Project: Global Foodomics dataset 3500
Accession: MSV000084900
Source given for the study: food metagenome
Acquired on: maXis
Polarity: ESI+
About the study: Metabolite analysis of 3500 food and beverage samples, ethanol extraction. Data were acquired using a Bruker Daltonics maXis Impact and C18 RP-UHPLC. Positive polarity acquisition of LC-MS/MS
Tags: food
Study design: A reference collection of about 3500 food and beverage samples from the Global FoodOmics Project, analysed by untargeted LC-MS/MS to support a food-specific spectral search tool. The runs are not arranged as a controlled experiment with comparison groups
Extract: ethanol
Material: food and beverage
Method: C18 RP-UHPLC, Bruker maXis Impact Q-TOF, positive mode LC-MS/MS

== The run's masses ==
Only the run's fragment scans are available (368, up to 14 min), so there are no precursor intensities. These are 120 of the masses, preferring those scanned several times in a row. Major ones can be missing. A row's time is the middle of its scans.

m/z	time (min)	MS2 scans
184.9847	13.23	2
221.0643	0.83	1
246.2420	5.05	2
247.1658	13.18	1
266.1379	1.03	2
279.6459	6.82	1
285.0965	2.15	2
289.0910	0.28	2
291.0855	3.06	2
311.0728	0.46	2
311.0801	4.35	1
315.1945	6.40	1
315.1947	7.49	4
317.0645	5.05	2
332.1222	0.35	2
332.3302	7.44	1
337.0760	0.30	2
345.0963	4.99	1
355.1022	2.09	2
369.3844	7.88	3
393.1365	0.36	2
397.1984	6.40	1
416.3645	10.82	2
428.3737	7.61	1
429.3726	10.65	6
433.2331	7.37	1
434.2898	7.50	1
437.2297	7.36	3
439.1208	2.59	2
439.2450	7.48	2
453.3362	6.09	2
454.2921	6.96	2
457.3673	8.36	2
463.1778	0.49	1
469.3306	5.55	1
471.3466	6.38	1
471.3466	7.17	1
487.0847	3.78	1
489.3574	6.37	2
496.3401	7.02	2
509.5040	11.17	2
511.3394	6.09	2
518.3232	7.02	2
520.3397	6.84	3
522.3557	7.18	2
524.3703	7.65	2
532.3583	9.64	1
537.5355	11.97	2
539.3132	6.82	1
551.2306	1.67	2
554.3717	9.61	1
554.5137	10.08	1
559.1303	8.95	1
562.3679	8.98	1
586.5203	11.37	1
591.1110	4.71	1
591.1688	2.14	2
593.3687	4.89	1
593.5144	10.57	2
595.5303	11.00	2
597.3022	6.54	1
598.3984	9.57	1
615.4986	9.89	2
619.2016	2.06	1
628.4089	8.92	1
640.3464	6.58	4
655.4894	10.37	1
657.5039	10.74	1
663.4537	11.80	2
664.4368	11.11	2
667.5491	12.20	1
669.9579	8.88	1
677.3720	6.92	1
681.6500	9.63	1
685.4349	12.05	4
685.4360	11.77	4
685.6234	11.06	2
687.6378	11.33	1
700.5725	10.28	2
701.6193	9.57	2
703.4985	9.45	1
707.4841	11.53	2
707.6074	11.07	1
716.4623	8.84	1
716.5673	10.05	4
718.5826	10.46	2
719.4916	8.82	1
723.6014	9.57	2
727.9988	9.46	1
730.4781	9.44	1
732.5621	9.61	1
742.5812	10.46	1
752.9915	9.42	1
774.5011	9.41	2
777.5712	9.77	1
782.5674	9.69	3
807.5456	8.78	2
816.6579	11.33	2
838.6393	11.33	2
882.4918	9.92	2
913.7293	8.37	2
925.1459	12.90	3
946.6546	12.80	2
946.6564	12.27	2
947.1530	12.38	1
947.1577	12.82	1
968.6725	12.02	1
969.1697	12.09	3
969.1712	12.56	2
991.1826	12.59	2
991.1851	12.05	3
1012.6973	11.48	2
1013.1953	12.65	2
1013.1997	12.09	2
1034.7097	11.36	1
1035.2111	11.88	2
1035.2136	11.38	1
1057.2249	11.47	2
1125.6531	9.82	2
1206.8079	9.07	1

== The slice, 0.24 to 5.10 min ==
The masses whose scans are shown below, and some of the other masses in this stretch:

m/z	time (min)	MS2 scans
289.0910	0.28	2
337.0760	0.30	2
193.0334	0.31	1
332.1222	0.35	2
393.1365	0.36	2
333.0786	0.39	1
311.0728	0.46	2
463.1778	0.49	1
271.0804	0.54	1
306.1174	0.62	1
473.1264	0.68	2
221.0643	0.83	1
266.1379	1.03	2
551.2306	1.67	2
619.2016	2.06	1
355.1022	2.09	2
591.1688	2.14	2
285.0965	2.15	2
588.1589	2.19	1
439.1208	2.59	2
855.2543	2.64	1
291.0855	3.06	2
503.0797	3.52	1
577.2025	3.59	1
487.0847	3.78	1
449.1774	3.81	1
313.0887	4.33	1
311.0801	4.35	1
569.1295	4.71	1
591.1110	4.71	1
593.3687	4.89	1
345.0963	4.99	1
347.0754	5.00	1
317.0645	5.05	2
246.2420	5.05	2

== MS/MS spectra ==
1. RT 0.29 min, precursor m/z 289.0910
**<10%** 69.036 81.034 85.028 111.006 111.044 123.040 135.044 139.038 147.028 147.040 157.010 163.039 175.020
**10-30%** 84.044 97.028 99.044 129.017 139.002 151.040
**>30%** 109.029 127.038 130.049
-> The ion is C12H17O8+.
Fragment ions:
  81.034: C5H5O+
  85.028: C4H5O2+
  97.028: C5H5O2+
  99.044: C5H7O2+
  109.029: C6H5O2+
  111.006: C5H3O3+
  111.044: C6H7O2+
  127.038: C6H7O3+
  129.017: C5H5O4+
  135.044: C8H7O2+
  139.038: C7H7O3+
  147.028: C5H7O5+
  163.039: C9H7O3+

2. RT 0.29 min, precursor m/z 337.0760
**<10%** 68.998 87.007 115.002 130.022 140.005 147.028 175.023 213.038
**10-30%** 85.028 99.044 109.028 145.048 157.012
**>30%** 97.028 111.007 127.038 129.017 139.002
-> The ion is C12H17O11+.
Fragment ions:
  85.028: C4H5O2+
  87.007: C3H3O3+
  97.028: C5H5O2+
  99.044: C5H7O2+
  109.028: C6H5O2+
  111.007: C5H3O3+
  115.002: C4H3O4+
  127.038: C6H7O3+
  129.017: C5H5O4+
  145.048: C6H9O4+
  147.028: C5H7O5+
  157.012: C6H5O5+
  175.023: C6H7O6+
  213.038: C9H9O6+

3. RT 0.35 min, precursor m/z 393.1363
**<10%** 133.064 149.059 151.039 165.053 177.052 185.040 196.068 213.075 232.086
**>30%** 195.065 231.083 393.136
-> C14H26NaO11+; most likely C14H26O11 as [M+Na]+. No structure assigned. Class: Organooxygen compounds. A better scan would help confirm this.
Fragment ions:
  133.064: C9H9O+
  149.059: C9H9O2+
  151.039: C8H7O3+
  165.053: C9H9O3+
  195.065: C10H11O4+
  213.075: C10H13O5+
  231.083: C8H16NaO6+
  393.136: C14H26NaO11+ (precursor)
Chance of each structure for C14H26O11 [M+Na]+:
  CCOC1OC(CO)C(O)C(O)C1OC1OC(CO)C(O)C(O)C1O: 13%
  CCOC1(COC2(CO)OC(CO)C(O)C2O)OC(CO)C(O)C1O: 7%
  other: 80%

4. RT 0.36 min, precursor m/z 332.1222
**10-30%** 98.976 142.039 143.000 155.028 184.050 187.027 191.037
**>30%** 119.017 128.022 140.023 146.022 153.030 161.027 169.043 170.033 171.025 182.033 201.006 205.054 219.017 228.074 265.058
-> Not annotated.

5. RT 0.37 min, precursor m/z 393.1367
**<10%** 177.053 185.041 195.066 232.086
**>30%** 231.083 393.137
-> C14H26NaO11+; most likely C14H26O11 as [M+Na]+. No structure assigned. Class: Organooxygen compounds.
Fragment ions:
  177.053: C10H9O3+
  185.041: C6H10NaO5+
  195.066: C10H11O4+
  231.083: C8H16NaO6+
  393.137: C14H26NaO11+ (precursor)
Chance of each structure for C14H26O11 [M+Na]+:
  CCOC1OC(CO)C(O)C(O)C1OC1OC(CO)C(O)C(O)C1O: 13%
  CCOC1(COC2(CO)OC(CO)C(O)C2O)OC(CO)C(O)C1O: 8%
  other: 79%

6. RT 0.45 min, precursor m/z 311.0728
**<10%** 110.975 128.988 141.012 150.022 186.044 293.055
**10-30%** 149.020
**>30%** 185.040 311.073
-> The ion is C12H16NaO8+. A better scan would help confirm this.
Fragment ions:
  149.020: C6H6NaO3+
  185.040: C6H10NaO5+
  311.073: C12H16NaO8+ (precursor)
Chance of each structure for C12H16O8 [M+Na]+:
  Glucosylisomaltol, CC(=O)c1occc1OC1OC(CO)C(O)C(O)C1O: 6%
  Cc1occc(=O)c1OC1OC(CO)C(O)C(O)C1O: 5%
  other: 89%

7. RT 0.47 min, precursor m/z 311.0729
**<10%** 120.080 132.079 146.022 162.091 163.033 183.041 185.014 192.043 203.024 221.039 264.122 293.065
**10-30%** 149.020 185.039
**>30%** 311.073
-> Losses from the precursor: C6H10O5 to 149.020. Small ions: 120.080 C8H10N+. Commonly read as 120.080 (phenylalanine immonium), though other structures fit.

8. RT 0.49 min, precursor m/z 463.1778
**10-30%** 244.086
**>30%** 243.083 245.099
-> Best ion formula, uncertain: C19H28N4NaO8+. This ion alone may not settle the call.

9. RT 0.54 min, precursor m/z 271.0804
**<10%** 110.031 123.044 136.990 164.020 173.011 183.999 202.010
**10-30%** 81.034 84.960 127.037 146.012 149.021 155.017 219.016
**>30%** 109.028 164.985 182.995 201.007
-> Best ion formula, uncertain: C12H15O7+. This ion alone may not settle the call. Much of the strong signal is not assigned to this ion.

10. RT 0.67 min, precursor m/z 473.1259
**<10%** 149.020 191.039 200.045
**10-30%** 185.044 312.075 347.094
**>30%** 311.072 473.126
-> Best ion formula, uncertain: C18H26NaO13+. This ion alone may not settle the call.
Fragment ions:
  149.020: C6H6NaO3+
  185.044: C8H9O5+
  200.045: C12H8O3+•
  311.072: C12H16NaO8+
  473.126: C18H26NaO13+ (precursor)

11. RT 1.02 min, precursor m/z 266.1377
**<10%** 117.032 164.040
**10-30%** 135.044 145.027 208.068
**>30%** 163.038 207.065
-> Caffeoylcholine, C14H20NO4, [M]+, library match (level 2). SMILES C[N+](C)(C)CCOC(=O)C=Cc1ccc(O)c(O)c1.
Fragment ions:
  117.032: C8H5O+
  135.044: C8H7O2+ (*C=Cc1ccc(O)c(O)c1)
  145.027: C9H5O2+
  163.038: C9H7O3+ caffeoyl acylium
  207.065: C11H11O4+ (*CCOC(=O)C=Cc1ccc(O)c(O)c1)

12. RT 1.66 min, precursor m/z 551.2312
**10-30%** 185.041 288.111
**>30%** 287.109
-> Best ion formula, uncertain: C22H40NaO14+.
Fragment ions:
  185.041: C6H10NaO5+
  287.109: C11H20NaO7+

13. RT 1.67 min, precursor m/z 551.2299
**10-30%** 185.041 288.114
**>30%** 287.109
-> Best ion formula, uncertain: C22H40NaO14+.
Fragment ions:
  185.041: C6H10NaO5+
  287.109: C11H20NaO7+

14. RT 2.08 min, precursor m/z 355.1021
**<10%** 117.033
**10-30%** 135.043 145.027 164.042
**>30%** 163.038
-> Level 2: Chlorogenic Acid | C16H18O9 | [M+H]+ | O=C(C=Cc1ccc(O)c(O)c1)OC1CC(O)(C(=O)O)CC(O)C1O Could also be Cryptochlorogenic acid (O=C(C=Cc1ccc(O)c(O)c1)OC1C(O)CC(O)(C(=O)O)CC1O). Class: Organic oxygen compounds > Organooxygen compounds.
Fragment ions:
  117.033: C8H5O+
  135.043: C8H7O2+
  145.027: C9H5O2+
  163.038: C9H7O3+

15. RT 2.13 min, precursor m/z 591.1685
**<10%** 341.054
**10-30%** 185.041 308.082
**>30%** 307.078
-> The ion is C26H32NaO14+.
Fragment ions:
  185.041: C6H10NaO5+

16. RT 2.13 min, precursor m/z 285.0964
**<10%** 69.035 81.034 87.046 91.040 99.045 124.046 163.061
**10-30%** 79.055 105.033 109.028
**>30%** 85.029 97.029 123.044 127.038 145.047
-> Likely Benzoyl-beta-D-glucoside, O=C(OC1OC(CO)C(O)C(O)C1O)c1ccccc1 or a close isomer (C13H16O7, [M+H]+). Class: Organooxygen compounds.
Fragment ions:
  79.055: C6H7+
  81.034: C5H5O+
  85.029: C4H5O2+
  97.029: C5H5O2+
  99.045: C5H7O2+
  105.033: C7H5O+
  109.028: C6H5O2+
  123.044: C7H7O2+
  127.038: C6H7O3+
  163.061: C6H11O5+

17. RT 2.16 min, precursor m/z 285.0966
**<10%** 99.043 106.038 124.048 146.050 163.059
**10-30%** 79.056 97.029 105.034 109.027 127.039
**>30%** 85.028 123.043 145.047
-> Likely Benzoyl-beta-D-glucoside, O=C(OC1OC(CO)C(O)C(O)C1O)c1ccccc1 or a close isomer (C13H16O7, [M+H]+). Class: Organooxygen compounds.
Fragment ions:
  85.028: C4H5O2+
  97.029: C5H5O2+
  99.043: C5H7O2+
  105.034: C7H5O+
  109.027: C6H5O2+
  123.043: C7H7O2+
  127.039: C6H7O3+
  163.059: C6H11O5+

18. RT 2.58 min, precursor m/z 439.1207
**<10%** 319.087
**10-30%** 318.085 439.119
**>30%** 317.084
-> Tentatively O=C(OC1OC(COC2OCC(O)C(O)C2O)C(O)C(O)C1O)c1ccccc1 or a related isomer (C18H24O11, [M+Na]+). Class: Organooxygen compounds.
Chance of each structure for C18H24O11 [M+Na]+:
  O=C(OC1OC(COC2OCC(O)C(O)C2O)C(O)C(O)C1O)c1ccccc1: 31%
  Paeonicluside, O=Cc1ccccc1OC1OC(COC2OCC(O)C(O)C2O)C(O)C(O)C1O: 5%
  O=C(OC1OC(COC2OCC(O)(CO)C2O)C(O)C(O)C1O)c1ccccc1 (in silico): 4%
  other: 60%

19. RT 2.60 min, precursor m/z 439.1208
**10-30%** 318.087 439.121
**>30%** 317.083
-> Tentatively O=C(OC1OC(COC2OCC(O)C(O)C2O)C(O)C(O)C1O)c1ccccc1 or a related isomer (C18H24O11, [M+Na]+). Class: Organooxygen compounds.
Chance of each structure for C18H24O11 [M+Na]+:
  O=C(OC1OC(COC2OCC(O)C(O)C2O)C(O)C(O)C1O)c1ccccc1: 31%
  Paeonicluside, O=Cc1ccccc1OC1OC(COC2OCC(O)C(O)C2O)C(O)C(O)C1O: 5%
  O=C(OC1OC(COC2OCC(O)(CO)C2O)C(O)C(O)C1O)c1ccccc1 (in silico): 4%
  other: 60%

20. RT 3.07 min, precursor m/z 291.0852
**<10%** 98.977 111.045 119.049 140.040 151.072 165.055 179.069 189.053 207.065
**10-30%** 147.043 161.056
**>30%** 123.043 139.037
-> Level 2: epicatechin | C15H14O6 | [M+H]+ | OC1Cc2c(O)cc(O)cc2OC1c1ccc(O)c(O)c1 The spectrum does not separate it from 3`,4,4`,5,7-Pentahydroxyflavan (Oc1cc(O)c2c(c1)OC(c1ccc(O)c(O)c1)CC2O). Class: Phenylpropanoids and polyketides > Flavonoids.
Fragment ions:
  119.049: C8H7O+
  123.043: C7H7O2+
  139.037: C7H7O3+
  147.043: C9H7O2+
  165.055: C9H9O3+
  179.069: C10H11O3+
  189.053: C11H9O3+
  207.065: C11H11O4+ (C4H4O2 lost)

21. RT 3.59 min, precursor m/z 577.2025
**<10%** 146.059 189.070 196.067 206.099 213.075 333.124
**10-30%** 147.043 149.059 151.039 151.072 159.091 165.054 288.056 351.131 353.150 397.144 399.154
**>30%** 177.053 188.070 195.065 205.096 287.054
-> Tentative formulas, best first: C27H33N2O12+, score 0.14.

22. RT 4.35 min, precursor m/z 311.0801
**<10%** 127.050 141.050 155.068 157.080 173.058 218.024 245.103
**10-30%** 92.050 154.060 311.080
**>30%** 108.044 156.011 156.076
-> [M+H]+ of C12H14N4O4S, probably Sulfadimethoxine, COc1cc(NS(=O)(=O)c2ccc(N)cc2)nc(OC)n1. Class: Benzene and substituted derivatives.
Fragment ions:
  92.050: C6H6N+ (*c1ccc(N)cc1)
  108.044: C6H6NO+
  127.050: C5H7N2O2+
  154.060: C6H8N3O2+ (*Nc1cc(OC)nc(OC)n1)
  156.011: C6H6NO2S+ (*S(=O)(=O)c1ccc(N)cc1)
  156.076: C6H10N3O2+ (*Nc1cc(OC)nc(OC)n1)
  245.103: C12H13N4O2+ (H2O2S lost)
  311.080: C12H15N4O4S+ (precursor)
Chance of each structure for C12H14N4O4S [M+H]+:
  Sulfadimethoxine, COc1cc(NS(=O)(=O)c2ccc(N)cc2)nc(OC)n1: 79%
  sulphamoprine, COc1cc(OC)nc(NS(=O)(=O)c2ccc(N)cc2)n1: 9%
  Sulfadoxine, COc1ncnc(NS(=O)(=O)c2ccc(N)cc2)c1OC: 5%
  other: 7%

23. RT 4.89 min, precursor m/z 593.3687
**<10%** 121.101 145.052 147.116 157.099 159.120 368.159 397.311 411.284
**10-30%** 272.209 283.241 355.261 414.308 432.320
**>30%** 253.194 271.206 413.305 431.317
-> Tentatively CC1C2C(CC3C4CC=C5CC(O)CCC5(C)C4CCC32C)OC12CCC(C)(COC1OC(CO)C(O)C(O)C1O)O2 or a related isomer (C33H52O9, [M+H]+). Class: Steroids and steroid derivatives.
Fragment ions:
  121.101: C9H13+
  147.116: C11H15+
  253.194: C19H25+
  271.206: C19H27O+
  283.241: C21H31+
  355.261: C24H35O2+
  397.311: C27H41O2+
  413.305: C27H41O3+
  431.317: C27H43O4+

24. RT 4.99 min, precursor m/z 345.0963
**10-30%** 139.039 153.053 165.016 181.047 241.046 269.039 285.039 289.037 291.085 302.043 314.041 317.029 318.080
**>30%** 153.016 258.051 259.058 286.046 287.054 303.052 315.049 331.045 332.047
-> C18H17O7+; most likely C18H16O7 as [M+H]+. No structure assigned. Class: Flavonoids.
Fragment ions:
  139.039: C7H7O3+
  153.053: C8H9O3+
  165.016: C8H5O4+
  181.047: C9H9O4+
  258.051: C14H10O5+•
  259.058: C14H11O5+ (C4H6O2 lost)
  285.039: C15H9O6+ (C3H8O lost)
  286.046: C15H10O6+•
  287.054: C15H11O6+ (C3H6O lost)
  291.085: C15H15O6+ (C3H2O lost)
  302.043: C15H10O7+•
  315.049: C16H11O7+ (C2H6 lost)
Chance of each structure for C18H16O7 [M+H]+:
  COc1ccc(-c2oc3cc(O)cc(O)c3c(=O)c2OC)cc1OC: 10%
  COc1cc(-c2oc3cc(O)cc(O)c3c(=O)c2C)cc(OC)c1O: 4%
  other: 86%

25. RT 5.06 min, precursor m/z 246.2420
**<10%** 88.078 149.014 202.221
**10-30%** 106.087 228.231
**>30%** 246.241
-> Tentatively 2-[decyl(2-hydroxyethyl)amino]ethanol, CCCCCCCCCCN(CCO)CCO or a related isomer (C14H31NO2, [M+H]+).
Fragment ions:
  106.087: C4H12NO2+
  228.231: C14H30NO+ (H2O lost)
  246.241: C14H32NO2+ (precursor)

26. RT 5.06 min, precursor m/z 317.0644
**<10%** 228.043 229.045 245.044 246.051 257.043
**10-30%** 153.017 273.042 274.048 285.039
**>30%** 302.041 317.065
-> The ion is C16H13O7+. Class: Flavonoids.
Fragment ions:
  153.017: C7H5O4+
  245.044: C13H9O5+ (C3H4O2 lost)
  246.051: C13H10O5+•
  257.043: C14H9O5+ (C2H4O2 lost)
  274.048: C14H10O6+•
  285.039: C15H9O6+ (CH4O lost)
  302.041: C15H10O7+•
  317.065: C16H13O7+ (precursor)

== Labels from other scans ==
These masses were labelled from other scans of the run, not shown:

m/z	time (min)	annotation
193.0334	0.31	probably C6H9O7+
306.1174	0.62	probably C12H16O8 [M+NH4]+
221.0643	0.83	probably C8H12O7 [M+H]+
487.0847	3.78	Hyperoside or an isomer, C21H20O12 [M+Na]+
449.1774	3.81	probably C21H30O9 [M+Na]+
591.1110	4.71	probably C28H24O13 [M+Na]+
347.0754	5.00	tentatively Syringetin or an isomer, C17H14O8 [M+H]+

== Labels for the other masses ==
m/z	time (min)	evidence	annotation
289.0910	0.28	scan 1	C12H17O8+
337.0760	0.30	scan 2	C12H17O11+
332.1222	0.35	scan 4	unknown
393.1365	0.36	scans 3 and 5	probably C14H26O11 [M+Na]+
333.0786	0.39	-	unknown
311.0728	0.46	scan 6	probably C12H16NaO8+
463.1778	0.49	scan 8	tentatively C19H28N4NaO8+
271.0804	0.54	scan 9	tentatively C12H15O7+ (the spectrum may be mixed)
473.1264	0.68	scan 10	tentatively C18H26NaO13+
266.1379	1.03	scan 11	putatively Caffeoylcholine, C14H20NO4 [M]+
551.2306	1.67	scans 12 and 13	tentatively C22H40NaO14+
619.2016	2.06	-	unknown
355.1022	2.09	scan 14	putatively Chlorogenic Acid or an isomer, C16H18O9 [M+H]+
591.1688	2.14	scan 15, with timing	probably [2M+Na]+ of the molecule that gives 285.0965 (likely Benzoyl-beta-D-glucoside or an isomer)
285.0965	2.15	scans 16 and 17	likely Benzoyl-beta-D-glucoside or an isomer, C13H16O7 [M+H]+
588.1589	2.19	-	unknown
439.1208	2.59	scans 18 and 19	tentatively O=C(OC1OC(COC2OCC(O)C(O)C2O)C(O)C(O)C1O)c1ccccc1 or an isomer, C18H24O11 [M+Na]+
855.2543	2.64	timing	probably [2M+Na]+ of the molecule that gives 439.1208 (C18H24O11)
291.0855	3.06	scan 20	putatively epicatechin or an isomer, C15H14O6 [M+H]+
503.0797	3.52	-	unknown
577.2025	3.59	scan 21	unknown
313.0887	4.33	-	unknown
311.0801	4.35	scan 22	likely Sulfadimethoxine, C12H14N4O4S [M+H]+, often an added standard
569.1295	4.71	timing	probably [M+H]+ of the molecule that gives 591.1110 (C28H24O13)
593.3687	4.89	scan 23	tentatively CC1C2C(CC3C4CC=C5CC(O)CCC5(C)C4CCC32C)OC12CCC(C)(COC1OC(CO)C(O)C(O)C1O)O2 or an isomer, C33H52O9 [M+H]+
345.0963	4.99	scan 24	probably C18H16O7 [M+H]+
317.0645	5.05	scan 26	C16H13O7+
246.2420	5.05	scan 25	tentatively 2-[decyl(2-hydroxyethyl)amino]ethanol or an isomer, C14H31NO2 [M+H]+, usually a lab contaminant

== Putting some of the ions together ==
- At 2.15 min, 2 masses probably come from one molecule, likely Benzoyl-beta-D-glucoside or an isomer (C13H16O7): 285.0965 [M+H]+ and 591.1688 [2M+Na]+.
- At 2.59 min, 2 masses probably come from one molecule, tentatively O=C(OC1OC(COC2OCC(O)C(O)C2O)C(O)C(O)C1O)c1ccccc1 or an isomer (C18H24O11): 439.1208 [M+Na]+ and 855.2543 [2M+Na]+.
- At 4.71 min, 2 masses probably come from one molecule, C28H24O13: 591.1110 [M+Na]+ and 569.1295 [M+H]+.